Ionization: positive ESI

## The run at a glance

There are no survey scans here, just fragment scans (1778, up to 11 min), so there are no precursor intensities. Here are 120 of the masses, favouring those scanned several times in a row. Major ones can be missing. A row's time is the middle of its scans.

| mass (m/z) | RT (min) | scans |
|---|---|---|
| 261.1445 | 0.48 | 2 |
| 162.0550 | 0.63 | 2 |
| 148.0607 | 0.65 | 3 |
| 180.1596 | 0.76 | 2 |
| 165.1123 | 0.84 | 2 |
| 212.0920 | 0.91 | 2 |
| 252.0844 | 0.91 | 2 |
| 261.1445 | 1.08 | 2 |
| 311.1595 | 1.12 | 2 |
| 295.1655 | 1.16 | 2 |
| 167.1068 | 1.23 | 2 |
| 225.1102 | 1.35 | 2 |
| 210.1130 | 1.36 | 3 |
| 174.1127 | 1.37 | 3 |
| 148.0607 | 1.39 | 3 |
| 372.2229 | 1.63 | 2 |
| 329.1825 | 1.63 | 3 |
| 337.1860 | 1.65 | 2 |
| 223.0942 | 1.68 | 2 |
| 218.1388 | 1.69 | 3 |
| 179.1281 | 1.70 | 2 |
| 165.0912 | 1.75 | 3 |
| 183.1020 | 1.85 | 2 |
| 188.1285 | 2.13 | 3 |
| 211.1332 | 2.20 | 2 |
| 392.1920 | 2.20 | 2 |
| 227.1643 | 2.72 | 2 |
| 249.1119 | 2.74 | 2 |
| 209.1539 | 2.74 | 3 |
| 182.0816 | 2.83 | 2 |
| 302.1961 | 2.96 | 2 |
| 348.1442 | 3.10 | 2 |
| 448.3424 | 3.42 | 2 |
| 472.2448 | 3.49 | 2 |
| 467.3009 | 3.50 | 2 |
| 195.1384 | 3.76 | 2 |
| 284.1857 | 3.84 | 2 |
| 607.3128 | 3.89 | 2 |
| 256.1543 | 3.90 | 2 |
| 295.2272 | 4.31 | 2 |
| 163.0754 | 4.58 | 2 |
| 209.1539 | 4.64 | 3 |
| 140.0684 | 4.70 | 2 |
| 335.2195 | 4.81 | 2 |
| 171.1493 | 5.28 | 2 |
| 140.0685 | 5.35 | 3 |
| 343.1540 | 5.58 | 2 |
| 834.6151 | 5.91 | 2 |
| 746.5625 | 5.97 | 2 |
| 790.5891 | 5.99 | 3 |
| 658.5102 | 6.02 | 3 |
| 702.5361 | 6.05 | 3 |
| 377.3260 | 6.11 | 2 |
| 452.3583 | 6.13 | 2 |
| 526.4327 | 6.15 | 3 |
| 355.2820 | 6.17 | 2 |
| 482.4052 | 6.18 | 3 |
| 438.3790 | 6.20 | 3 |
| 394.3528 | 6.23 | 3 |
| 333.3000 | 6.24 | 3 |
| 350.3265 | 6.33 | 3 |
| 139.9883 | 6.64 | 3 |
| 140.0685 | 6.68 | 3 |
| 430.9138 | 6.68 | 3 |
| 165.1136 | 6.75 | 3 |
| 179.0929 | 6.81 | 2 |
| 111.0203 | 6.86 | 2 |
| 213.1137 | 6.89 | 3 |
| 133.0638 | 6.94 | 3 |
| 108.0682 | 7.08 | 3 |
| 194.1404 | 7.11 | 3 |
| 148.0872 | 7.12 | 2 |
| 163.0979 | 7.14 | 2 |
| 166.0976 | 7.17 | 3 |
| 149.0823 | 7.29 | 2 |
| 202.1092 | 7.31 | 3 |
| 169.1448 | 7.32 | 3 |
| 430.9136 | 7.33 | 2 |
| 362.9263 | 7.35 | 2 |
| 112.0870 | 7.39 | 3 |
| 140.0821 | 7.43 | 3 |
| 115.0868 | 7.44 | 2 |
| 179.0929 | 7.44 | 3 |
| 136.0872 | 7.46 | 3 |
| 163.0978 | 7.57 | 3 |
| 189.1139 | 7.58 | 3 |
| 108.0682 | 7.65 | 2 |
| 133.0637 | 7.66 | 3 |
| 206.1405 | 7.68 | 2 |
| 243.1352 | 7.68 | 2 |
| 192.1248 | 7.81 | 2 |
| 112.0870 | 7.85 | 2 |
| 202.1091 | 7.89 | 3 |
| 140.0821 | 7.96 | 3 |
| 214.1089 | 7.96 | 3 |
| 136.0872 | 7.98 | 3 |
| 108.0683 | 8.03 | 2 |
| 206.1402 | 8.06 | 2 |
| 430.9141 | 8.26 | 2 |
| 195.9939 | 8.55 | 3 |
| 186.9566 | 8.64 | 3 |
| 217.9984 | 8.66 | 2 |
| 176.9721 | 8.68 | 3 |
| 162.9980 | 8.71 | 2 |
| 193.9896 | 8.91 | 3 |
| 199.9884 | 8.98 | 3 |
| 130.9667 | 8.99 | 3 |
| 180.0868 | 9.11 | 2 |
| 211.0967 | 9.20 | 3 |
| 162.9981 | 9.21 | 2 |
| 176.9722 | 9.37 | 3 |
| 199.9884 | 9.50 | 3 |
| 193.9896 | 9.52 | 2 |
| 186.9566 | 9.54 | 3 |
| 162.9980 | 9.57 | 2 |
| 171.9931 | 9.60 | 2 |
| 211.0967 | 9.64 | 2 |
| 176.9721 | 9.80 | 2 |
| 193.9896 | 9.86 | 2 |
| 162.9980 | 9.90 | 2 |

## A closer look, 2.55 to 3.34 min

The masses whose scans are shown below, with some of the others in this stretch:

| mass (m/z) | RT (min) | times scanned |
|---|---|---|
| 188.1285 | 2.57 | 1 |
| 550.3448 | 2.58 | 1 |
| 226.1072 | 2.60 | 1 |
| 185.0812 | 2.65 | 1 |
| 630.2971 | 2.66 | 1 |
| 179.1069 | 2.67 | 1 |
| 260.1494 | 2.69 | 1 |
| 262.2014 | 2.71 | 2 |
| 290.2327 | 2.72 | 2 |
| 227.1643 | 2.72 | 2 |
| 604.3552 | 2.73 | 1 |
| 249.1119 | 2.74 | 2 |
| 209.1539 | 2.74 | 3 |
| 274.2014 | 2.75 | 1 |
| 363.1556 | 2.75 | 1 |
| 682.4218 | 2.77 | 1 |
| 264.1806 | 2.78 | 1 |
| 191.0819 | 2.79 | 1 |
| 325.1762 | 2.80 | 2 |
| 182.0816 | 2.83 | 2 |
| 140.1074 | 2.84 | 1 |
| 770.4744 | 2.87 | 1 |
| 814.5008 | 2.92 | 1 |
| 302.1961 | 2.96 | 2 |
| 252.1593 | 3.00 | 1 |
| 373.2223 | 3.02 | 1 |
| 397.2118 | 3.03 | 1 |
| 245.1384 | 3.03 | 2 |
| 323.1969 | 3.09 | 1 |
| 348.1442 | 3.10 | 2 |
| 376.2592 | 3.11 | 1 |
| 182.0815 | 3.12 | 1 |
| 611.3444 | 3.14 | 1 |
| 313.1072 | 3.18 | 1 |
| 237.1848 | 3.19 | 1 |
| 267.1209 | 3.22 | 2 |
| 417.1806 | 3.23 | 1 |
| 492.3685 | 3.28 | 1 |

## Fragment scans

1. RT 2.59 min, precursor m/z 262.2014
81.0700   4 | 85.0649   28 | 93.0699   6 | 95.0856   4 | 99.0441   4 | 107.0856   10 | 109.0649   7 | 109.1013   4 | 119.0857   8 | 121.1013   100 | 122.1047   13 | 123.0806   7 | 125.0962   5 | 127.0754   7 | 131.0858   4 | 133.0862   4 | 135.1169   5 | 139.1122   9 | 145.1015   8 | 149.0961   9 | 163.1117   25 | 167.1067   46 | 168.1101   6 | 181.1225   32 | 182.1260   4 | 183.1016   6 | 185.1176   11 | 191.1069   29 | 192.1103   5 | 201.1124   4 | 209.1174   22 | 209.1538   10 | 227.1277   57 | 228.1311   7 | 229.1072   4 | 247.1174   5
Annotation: C13H28NO4+; most likely C13H24O4 as [M+NH4]+. No structure assigned. Estimated probability 0.86.
Peak formulas, by exact mass:
209.1538 = C13H21O2+ (2 H2O + NH3 lost)
185.1176 = C10H17O3+
181.1225 = C11H17O2+
167.1067 = C10H15O2+
163.1117 = C11H15O+
149.0961 = C10H13O+
145.1015 = C11H13+
139.1122 = C9H15O+
135.1169 = C10H15+
127.0754 = C7H11O2+
125.0962 = C8H13O+
123.0806 = C8H11O+
121.1013 = C9H13+
119.0857 = C9H11+
109.1013 = C8H13+
109.0649 = C7H9O+
107.0856 = C8H11+
93.0699 = C7H9+
85.0649 = C5H9O+
81.0700 = C6H9+

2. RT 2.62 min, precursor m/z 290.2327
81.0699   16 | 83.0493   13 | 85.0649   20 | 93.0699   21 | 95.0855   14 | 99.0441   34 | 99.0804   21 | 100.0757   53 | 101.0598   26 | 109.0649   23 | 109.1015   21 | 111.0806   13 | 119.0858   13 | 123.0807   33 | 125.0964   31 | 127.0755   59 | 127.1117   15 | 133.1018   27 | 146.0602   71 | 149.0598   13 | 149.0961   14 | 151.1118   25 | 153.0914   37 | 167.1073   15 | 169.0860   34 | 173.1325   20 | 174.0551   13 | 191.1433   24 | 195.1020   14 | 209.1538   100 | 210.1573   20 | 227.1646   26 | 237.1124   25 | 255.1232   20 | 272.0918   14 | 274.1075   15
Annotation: Best ion formula, uncertain: C15H32NO4+. Estimated probability 0.74.
Peak formulas, by exact mass:
227.1646 = C13H23O3+
209.1538 = C13H21O2+
191.1433 = C13H19O+
173.1325 = C13H17+
153.0914 = C9H13O2+
151.1118 = C10H15O+
149.0961 = C10H13O+
133.1018 = C10H13+
127.1117 = C8H15O+
127.0755 = C7H11O2+
125.0964 = C8H13O+
123.0807 = C8H11O+
119.0858 = C9H11+
111.0806 = C7H11O+
109.1015 = C8H13+
109.0649 = C7H9O+
101.0598 = C5H9O2+
99.0804 = C6H11O+
99.0441 = C5H7O2+
95.0855 = C7H11+
93.0699 = C7H9+
85.0649 = C5H9O+
83.0493 = C5H7O+
81.0699 = C6H9+

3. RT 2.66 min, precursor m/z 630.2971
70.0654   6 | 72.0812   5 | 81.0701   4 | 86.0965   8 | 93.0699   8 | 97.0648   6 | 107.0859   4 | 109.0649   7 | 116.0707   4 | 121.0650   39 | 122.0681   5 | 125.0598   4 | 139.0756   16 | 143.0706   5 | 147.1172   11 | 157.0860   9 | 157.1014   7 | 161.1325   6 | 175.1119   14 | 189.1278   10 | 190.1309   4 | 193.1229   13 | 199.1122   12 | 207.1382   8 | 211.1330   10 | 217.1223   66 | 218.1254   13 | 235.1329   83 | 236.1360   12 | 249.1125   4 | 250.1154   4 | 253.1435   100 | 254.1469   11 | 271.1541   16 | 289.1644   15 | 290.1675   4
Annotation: C26H48NO16+; most likely C26H44O16 as [M+NH4]+. No structure assigned. Estimated probability 0.97.
Peak formulas, by exact mass:
289.1644 = C14H25O6+
271.1541 = C14H23O5+
253.1435 = C14H21O4+
235.1329 = C14H19O3+
217.1223 = C14H17O2+
211.1330 = C12H19O3+
207.1382 = C13H19O2+
199.1122 = C14H15O+
193.1229 = C12H17O2+
189.1278 = C13H17O+
175.1119 = C12H15O+
161.1325 = C12H17+
157.1014 = C12H13+
157.0860 = C8H13O3+
147.1172 = C11H15+
143.0706 = C7H11O3+
139.0756 = C8H11O2+
125.0598 = C7H9O2+
121.0650 = C8H9O+
109.0649 = C7H9O+
107.0859 = C8H11+
97.0648 = C6H9O+
93.0699 = C7H9+
81.0701 = C6H9+
Candidates for C26H44O16 [M+NH4]+, with the chance of each:
CC(CC=CCC(C)C(CC(=O)O)OC1OC(CO)C(O)C(O)C1O)C(CC(=O)O)OC1OC(CO)C(O)C(O)C1O, p=0.17
other, p=0.83

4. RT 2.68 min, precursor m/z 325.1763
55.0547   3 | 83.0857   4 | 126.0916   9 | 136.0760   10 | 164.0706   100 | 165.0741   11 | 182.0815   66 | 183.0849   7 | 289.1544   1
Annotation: C16H25N2O5+; most likely C16H24N2O5 as [M+H]+. No structure assigned. A better scan would help confirm this. Estimated probability 0.70.
Peak formulas, by exact mass:
182.0815 = C9H12NO3+
164.0706 = C9H10NO2+
136.0760 = C8H10NO+
126.0916 = C7H12NO+

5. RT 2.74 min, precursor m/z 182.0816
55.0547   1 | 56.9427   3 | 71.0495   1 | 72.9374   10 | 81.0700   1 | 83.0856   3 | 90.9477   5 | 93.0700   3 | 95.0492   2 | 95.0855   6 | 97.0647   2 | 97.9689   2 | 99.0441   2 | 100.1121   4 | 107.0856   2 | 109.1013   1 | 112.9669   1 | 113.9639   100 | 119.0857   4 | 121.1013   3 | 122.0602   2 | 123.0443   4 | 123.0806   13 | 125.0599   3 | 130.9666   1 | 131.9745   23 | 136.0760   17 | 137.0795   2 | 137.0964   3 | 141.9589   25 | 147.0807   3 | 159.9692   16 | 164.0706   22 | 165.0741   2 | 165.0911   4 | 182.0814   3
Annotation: Best ion formula, uncertain: C9H12NO3+. Much of the strong signal is not assigned to this ion.

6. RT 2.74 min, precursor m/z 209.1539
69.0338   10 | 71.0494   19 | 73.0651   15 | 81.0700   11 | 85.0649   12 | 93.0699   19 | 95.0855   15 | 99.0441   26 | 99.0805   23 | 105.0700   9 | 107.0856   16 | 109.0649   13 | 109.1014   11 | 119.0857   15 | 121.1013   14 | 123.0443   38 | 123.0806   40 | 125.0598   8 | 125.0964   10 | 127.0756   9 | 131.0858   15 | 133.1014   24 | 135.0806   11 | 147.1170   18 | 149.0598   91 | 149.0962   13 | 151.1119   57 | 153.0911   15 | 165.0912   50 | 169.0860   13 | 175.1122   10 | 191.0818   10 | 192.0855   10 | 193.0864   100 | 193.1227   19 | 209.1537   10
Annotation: Appears at about the same time as scan 1, and together they fit one molecule, C13H24O4, as [M+NH4]+ there and [M+H-2H2O]+ here. The ion is then C13H21O2+.
Peak formulas, by exact mass:
209.1537 = precursor
193.1227 = C12H17O2+ (CH4 lost)
175.1122 = C12H15O+
165.0912 = C10H13O2+ (C3H8 lost)
153.0911 = C9H13O2+ (C4H8 lost)
151.1119 = C10H15O+ (C3H6O lost)
149.0962 = C10H13O+ (C3H8O lost)
147.1170 = C11H15+ (C2H6O2 lost)
135.0806 = C9H11O+ (C4H10O lost)
133.1014 = C10H13+ (C3H8O2 lost)
131.0858 = C10H11+
127.0756 = C7H11O2+ (C6H10 lost)
125.0964 = C8H13O+ (C5H8O lost)
125.0598 = C7H9O2+ (C6H12 lost)
123.0806 = C8H11O+ (C5H10O lost)
123.0443 = C7H7O2+ (C6H14 lost)
121.1013 = C9H13+ (C4H8O2 lost)
119.0857 = C9H11+ (C4H10O2 lost)
109.1014 = C8H13+
109.0649 = C7H9O+
107.0856 = C8H11+
105.0700 = C8H9+
99.0805 = C6H11O+
99.0441 = C5H7O2+
95.0855 = C7H11+
93.0699 = C7H9+
85.0649 = C5H9O+
81.0700 = C6H9+
73.0651 = C4H9O+
71.0494 = C4H7O+
69.0338 = C4H5O+
Candidates for C13H20O2 [M+H]+, with the chance of each:
CC(=O)C=CC12OC1(C)CCCC2(C)C, p=0.47
hydroxy-beta-ionone, CC(=O)C=CC1=C(C)CC(O)CC1(C)C, p=0.03
CC1=CC(=O)CC(C)(C)C1C=CC(C)O, p=0.03
other, p=0.47

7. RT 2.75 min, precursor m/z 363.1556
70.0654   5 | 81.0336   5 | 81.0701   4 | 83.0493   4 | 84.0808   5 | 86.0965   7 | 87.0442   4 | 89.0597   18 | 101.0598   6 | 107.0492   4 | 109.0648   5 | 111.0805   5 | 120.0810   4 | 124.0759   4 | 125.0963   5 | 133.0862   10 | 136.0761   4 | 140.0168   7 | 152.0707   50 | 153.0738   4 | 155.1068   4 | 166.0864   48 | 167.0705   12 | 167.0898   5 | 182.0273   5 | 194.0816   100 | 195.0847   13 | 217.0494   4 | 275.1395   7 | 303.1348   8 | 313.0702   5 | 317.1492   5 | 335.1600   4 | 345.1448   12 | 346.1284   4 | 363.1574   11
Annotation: C18H23N2O6+; most likely C18H22N2O6 as [M+H]+. No structure assigned. Estimated probability 0.79.
Peak formulas, by exact mass:
363.1574 = precursor
346.1284 = C18H20NO6+ (NH3 lost)
345.1448 = C18H21N2O5+ (H2O lost)
335.1600 = C17H23N2O5+ (CO lost)
317.1492 = C17H21N2O4+ (CH2O2 lost)
303.1348 = C16H19N2O4+ (C2H4O2 lost)
275.1395 = C15H19N2O3+ (C3H4O3 lost)
217.0494 = C12H9O4+
194.0816 = C10H12NO3+
167.0705 = C9H11O3+
166.0864 = C9H12NO2+
155.1068 = C9H15O2+
152.0707 = C8H10NO2+
136.0761 = C8H10NO+
133.0862 = C6H13O3+
125.0963 = C8H13O+
124.0759 = C7H10NO+
111.0805 = C7H11O+
109.0648 = C7H9O+
107.0492 = C7H7O+
101.0598 = C5H9O2+
89.0597 = C4H9O2+
87.0442 = C4H7O2+
86.0965 = C5H12N+
84.0808 = C5H10N+
83.0493 = C5H7O+
81.0701 = C6H9+
81.0336 = C5H5O+
70.0654 = C4H8N+

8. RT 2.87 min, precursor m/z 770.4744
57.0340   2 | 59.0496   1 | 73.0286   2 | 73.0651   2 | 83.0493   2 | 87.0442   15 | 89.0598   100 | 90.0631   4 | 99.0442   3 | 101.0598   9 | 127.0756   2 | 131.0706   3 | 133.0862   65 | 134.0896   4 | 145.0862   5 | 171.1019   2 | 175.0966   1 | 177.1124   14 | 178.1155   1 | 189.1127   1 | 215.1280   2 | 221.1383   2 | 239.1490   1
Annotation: C33H72NO18+; most likely C33H68O18 as [M+NH4]+. No structure assigned. Estimated probability 0.90.
Peak formulas, by exact mass:
177.1124 = C8H17O4+
145.0862 = C7H13O3+
133.0862 = C6H13O3+
101.0598 = C5H9O2+
89.0598 = C4H9O2+
87.0442 = C4H7O2+
Candidates for C33H68O18 [M+NH4]+, with the chance of each:
OCCOCCOCCOCCOCCOCC(COCCOCCOCCOCCOCCO)OCCOCCOCCOCCOCCO, p=0.13
other, p=0.87

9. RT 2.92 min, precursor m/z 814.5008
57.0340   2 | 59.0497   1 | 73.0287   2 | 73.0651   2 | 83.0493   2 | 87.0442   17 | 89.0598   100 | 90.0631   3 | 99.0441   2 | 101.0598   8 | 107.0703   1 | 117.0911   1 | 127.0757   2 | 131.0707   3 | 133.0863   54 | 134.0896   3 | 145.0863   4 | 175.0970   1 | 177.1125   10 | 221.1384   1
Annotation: C35H76NO19+; most likely C35H72O19 as [M+NH4]+. No structure assigned. Estimated probability 0.90.
Peak formulas, by exact mass:
177.1125 = C8H17O4+
133.0863 = C6H13O3+
101.0598 = C5H9O2+
89.0598 = C4H9O2+
87.0442 = C4H7O2+
Candidates for C35H72O19 [M+NH4]+, with the chance of each:
OCCOCCOCCOCCOCCOCCOCCOCCOCCOCCOCCOCCOCCOCCOCCOCCOCC(O)CO (in silico), p=0.08
OCCOCCOCCOCCOCC(COCCOCCOCCO)(COCCOCCOCCOCCO)COCCOCCOCCOCCO, p=0.05
other, p=0.87

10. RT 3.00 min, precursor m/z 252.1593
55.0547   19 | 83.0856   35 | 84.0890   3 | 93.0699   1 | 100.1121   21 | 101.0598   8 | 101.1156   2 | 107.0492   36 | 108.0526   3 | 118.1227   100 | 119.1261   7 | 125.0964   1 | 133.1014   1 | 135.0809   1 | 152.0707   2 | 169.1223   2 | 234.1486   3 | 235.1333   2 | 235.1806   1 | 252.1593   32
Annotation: C14H22NO3+; most likely C14H21NO3 as [M+H]+. No structure assigned. Estimated probability 1.00.
Peak formulas, by exact mass:
252.1593 = precursor
118.1227 = C6H16NO+
107.0492 = C7H7O+
101.0598 = C5H9O2+
100.1121 = C6H14N+
83.0856 = C6H11+
55.0547 = C4H7+

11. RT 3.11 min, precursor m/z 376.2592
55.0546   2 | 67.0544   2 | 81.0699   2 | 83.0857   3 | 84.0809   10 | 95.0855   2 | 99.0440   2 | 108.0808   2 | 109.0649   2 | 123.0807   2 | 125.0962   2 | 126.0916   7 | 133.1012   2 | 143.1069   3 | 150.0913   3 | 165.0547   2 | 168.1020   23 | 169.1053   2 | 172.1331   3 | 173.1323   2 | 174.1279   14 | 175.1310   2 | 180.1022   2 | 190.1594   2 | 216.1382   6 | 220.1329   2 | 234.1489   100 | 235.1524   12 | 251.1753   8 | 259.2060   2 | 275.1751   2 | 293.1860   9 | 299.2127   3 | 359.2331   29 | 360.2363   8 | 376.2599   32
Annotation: C21H34N3O3+; most likely C21H33N3O3 as [M+H]+. No structure assigned. Estimated probability 0.92.
Peak formulas, by exact mass:
376.2599 = precursor
359.2331 = C21H31N2O3+ (NH3 lost)
293.1860 = C16H25N2O3+ (C5H9N lost)
251.1753 = C14H23N2O2+
234.1489 = C14H20NO2+
216.1382 = C14H18NO+
174.1279 = C12H16N+
168.1020 = C9H14NO2+
126.0916 = C7H12NO+
84.0809 = C5H10N+

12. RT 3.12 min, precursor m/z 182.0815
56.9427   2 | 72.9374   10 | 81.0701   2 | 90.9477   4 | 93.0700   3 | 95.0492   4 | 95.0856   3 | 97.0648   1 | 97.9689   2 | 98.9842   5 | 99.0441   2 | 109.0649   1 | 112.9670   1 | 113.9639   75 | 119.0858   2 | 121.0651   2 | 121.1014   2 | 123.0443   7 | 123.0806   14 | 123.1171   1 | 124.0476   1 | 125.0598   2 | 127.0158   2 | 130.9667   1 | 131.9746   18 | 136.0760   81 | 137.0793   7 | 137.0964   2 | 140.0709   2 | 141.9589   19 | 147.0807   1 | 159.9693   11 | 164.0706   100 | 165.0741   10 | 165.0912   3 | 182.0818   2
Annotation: C9H12NO3+; most likely C9H11NO3 as [M+H]+. No structure assigned. Estimated probability 0.90.
Peak formulas, by exact mass:
182.0818 = precursor
164.0706 = C9H10NO2+ (H2O lost)
136.0760 = C8H10NO+ (CH2O2 lost)
123.0806 = C8H11O+ (CHNO2 lost)
123.0443 = C7H7O2+ (C2H5NO lost)
95.0492 = C6H7O+ (C3H5NO2 lost)

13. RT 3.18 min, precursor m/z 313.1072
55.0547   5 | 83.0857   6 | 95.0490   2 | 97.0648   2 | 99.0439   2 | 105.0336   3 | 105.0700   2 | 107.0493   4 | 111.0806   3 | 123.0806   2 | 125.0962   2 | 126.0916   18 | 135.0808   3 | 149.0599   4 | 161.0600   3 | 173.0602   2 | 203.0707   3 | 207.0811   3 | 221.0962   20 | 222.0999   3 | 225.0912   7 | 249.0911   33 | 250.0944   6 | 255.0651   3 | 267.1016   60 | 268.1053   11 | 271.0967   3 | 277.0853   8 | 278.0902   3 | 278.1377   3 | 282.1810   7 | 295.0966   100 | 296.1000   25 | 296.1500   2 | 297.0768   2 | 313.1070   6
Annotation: C18H17O5+; most likely C18H16O5 as [M+H]+. No structure assigned. Estimated probability 0.82.
Peak formulas, by exact mass:
313.1070 = precursor
295.0966 = C18H15O4+ (H2O lost)
277.0853 = C18H13O3+ (2 H2O lost)
267.1016 = C17H15O3+ (CH2O2 lost)
249.0911 = C17H13O2+ (CH2O2 + H2O lost)
225.0912 = C15H13O2+ (C3H4O3 lost)
221.0962 = C16H13O+ (C2H4O4 lost)
149.0599 = C9H9O2+
107.0493 = C7H7O+
83.0857 = C6H11+
55.0547 = C4H7+

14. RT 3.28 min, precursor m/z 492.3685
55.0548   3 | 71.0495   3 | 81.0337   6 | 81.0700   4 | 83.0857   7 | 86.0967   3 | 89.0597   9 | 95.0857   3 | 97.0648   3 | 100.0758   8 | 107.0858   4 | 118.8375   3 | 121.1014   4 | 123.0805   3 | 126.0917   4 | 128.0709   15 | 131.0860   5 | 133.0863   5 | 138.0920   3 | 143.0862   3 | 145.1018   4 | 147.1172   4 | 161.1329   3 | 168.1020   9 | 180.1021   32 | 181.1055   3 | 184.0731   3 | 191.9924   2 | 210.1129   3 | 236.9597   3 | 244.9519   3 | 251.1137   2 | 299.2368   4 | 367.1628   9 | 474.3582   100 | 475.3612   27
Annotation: Best ion formula, uncertain: C29H50NO5+. Estimated probability 0.82.
Peak formulas, by exact mass:
474.3582 = C29H48NO4+ (H2O lost)
180.1021 = C10H14NO2+
168.1020 = C9H14NO2+
131.0860 = C10H11+
128.0709 = C6H10NO2+
126.0917 = C7H12NO+
121.1014 = C9H13+
100.0758 = C5H10NO+
83.0857 = C6H11+
81.0700 = C6H9+
81.0337 = C5H5O+

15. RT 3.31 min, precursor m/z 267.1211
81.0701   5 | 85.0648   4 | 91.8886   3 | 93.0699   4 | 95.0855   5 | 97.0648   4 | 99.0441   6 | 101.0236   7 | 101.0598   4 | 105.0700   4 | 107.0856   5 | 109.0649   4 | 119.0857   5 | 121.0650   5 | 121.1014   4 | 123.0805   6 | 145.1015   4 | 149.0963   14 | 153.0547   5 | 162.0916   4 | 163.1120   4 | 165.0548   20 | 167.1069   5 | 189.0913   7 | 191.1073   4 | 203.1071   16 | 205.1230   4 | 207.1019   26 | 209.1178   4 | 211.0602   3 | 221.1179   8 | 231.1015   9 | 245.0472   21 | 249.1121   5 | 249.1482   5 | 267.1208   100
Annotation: C12H20NaO5+; most likely C12H20O5 as [M+Na]+. No structure assigned. A better scan would help confirm this. Estimated probability 0.76.
Peak formulas, by exact mass:
267.1208 = precursor
209.1178 = C12H17O3+
207.1019 = C12H15O3+
191.1073 = C12H15O2+
189.0913 = C12H13O2+
167.1069 = C10H15O2+
165.0548 = C9H9O3+
163.1120 = C11H15O+
153.0547 = C8H9O3+
149.0963 = C10H13O+
145.1015 = C11H13+
123.0805 = C8H11O+
121.1014 = C9H13+
121.0650 = C8H9O+
119.0857 = C9H11+
109.0649 = C7H9O+
107.0856 = C8H11+
105.0700 = C8H9+
101.0598 = C5H9O2+
101.0236 = C4H5O3+
99.0441 = C5H7O2+
97.0648 = C6H9O+
95.0855 = C7H11+
93.0699 = C7H9+
85.0648 = C5H9O+
81.0701 = C6H9+

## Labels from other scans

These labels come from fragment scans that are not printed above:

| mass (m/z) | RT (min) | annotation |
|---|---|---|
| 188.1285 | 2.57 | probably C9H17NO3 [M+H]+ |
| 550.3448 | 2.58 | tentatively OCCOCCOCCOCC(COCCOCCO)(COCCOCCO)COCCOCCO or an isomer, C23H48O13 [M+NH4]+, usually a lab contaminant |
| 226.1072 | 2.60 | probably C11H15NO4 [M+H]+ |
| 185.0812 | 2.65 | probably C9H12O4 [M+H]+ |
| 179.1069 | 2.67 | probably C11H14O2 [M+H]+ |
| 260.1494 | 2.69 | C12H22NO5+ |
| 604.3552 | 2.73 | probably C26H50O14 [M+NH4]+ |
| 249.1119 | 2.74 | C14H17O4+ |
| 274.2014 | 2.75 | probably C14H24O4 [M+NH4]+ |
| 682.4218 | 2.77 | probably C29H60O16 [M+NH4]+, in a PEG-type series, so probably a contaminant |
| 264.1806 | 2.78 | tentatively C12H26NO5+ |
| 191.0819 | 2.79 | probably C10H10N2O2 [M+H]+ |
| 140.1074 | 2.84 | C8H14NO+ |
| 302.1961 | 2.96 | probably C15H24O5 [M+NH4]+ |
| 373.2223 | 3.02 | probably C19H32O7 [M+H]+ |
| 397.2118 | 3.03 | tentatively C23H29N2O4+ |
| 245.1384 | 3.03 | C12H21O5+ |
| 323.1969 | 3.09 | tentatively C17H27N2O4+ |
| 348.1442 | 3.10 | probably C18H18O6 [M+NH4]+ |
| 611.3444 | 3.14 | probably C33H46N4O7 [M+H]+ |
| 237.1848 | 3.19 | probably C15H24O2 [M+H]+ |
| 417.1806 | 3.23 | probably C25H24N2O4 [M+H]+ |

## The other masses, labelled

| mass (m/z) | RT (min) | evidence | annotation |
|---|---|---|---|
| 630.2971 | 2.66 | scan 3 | probably C26H44O16 [M+NH4]+ |
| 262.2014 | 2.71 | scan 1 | probably C13H24O4 [M+NH4]+ |
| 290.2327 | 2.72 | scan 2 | tentatively C15H32NO4+ |
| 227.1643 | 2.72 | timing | probably [M+H-H2O]+ of the molecule that gives 262.2014 (C13H24O4) |
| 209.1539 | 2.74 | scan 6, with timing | probably [M+H-2H2O]+ of the molecule that gives 262.2014 (C13H24O4) |
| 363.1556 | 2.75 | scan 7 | probably C18H22N2O6 [M+H]+ |
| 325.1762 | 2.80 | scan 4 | probably C16H24N2O5 [M+H]+ |
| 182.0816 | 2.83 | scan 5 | tentatively C9H12NO3+ (the spectrum may be mixed) |
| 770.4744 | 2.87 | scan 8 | probably C33H68O18 [M+NH4]+, in a PEG-type series, so probably a contaminant |
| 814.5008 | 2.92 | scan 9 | probably C35H72O19 [M+NH4]+, in a PEG-type series, so probably a contaminant |
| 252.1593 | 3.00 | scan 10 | probably C14H21NO3 [M+H]+ |
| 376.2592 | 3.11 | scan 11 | probably C21H33N3O3 [M+H]+ |
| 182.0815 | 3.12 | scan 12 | probably C9H11NO3 [M+H]+ |
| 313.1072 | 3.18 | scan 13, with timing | probably [M+H-H2O]+ of the molecule that gives 348.1442 (C18H18O6) |
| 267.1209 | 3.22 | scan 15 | probably C12H20O5 [M+Na]+ |
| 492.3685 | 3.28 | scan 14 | tentatively C29H50NO5+ |

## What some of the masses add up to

- At 2.71 min, 3 masses probably come from one molecule, C13H24O4: 262.2014 [M+NH4]+, 227.1643 [M+H-H2O]+ and 209.1539 [M+H-2H2O]+.
- At 3.10 min, 2 masses probably come from one molecule, C18H18O6: 348.1442 [M+NH4]+ and 313.1072 [M+H-H2O]+.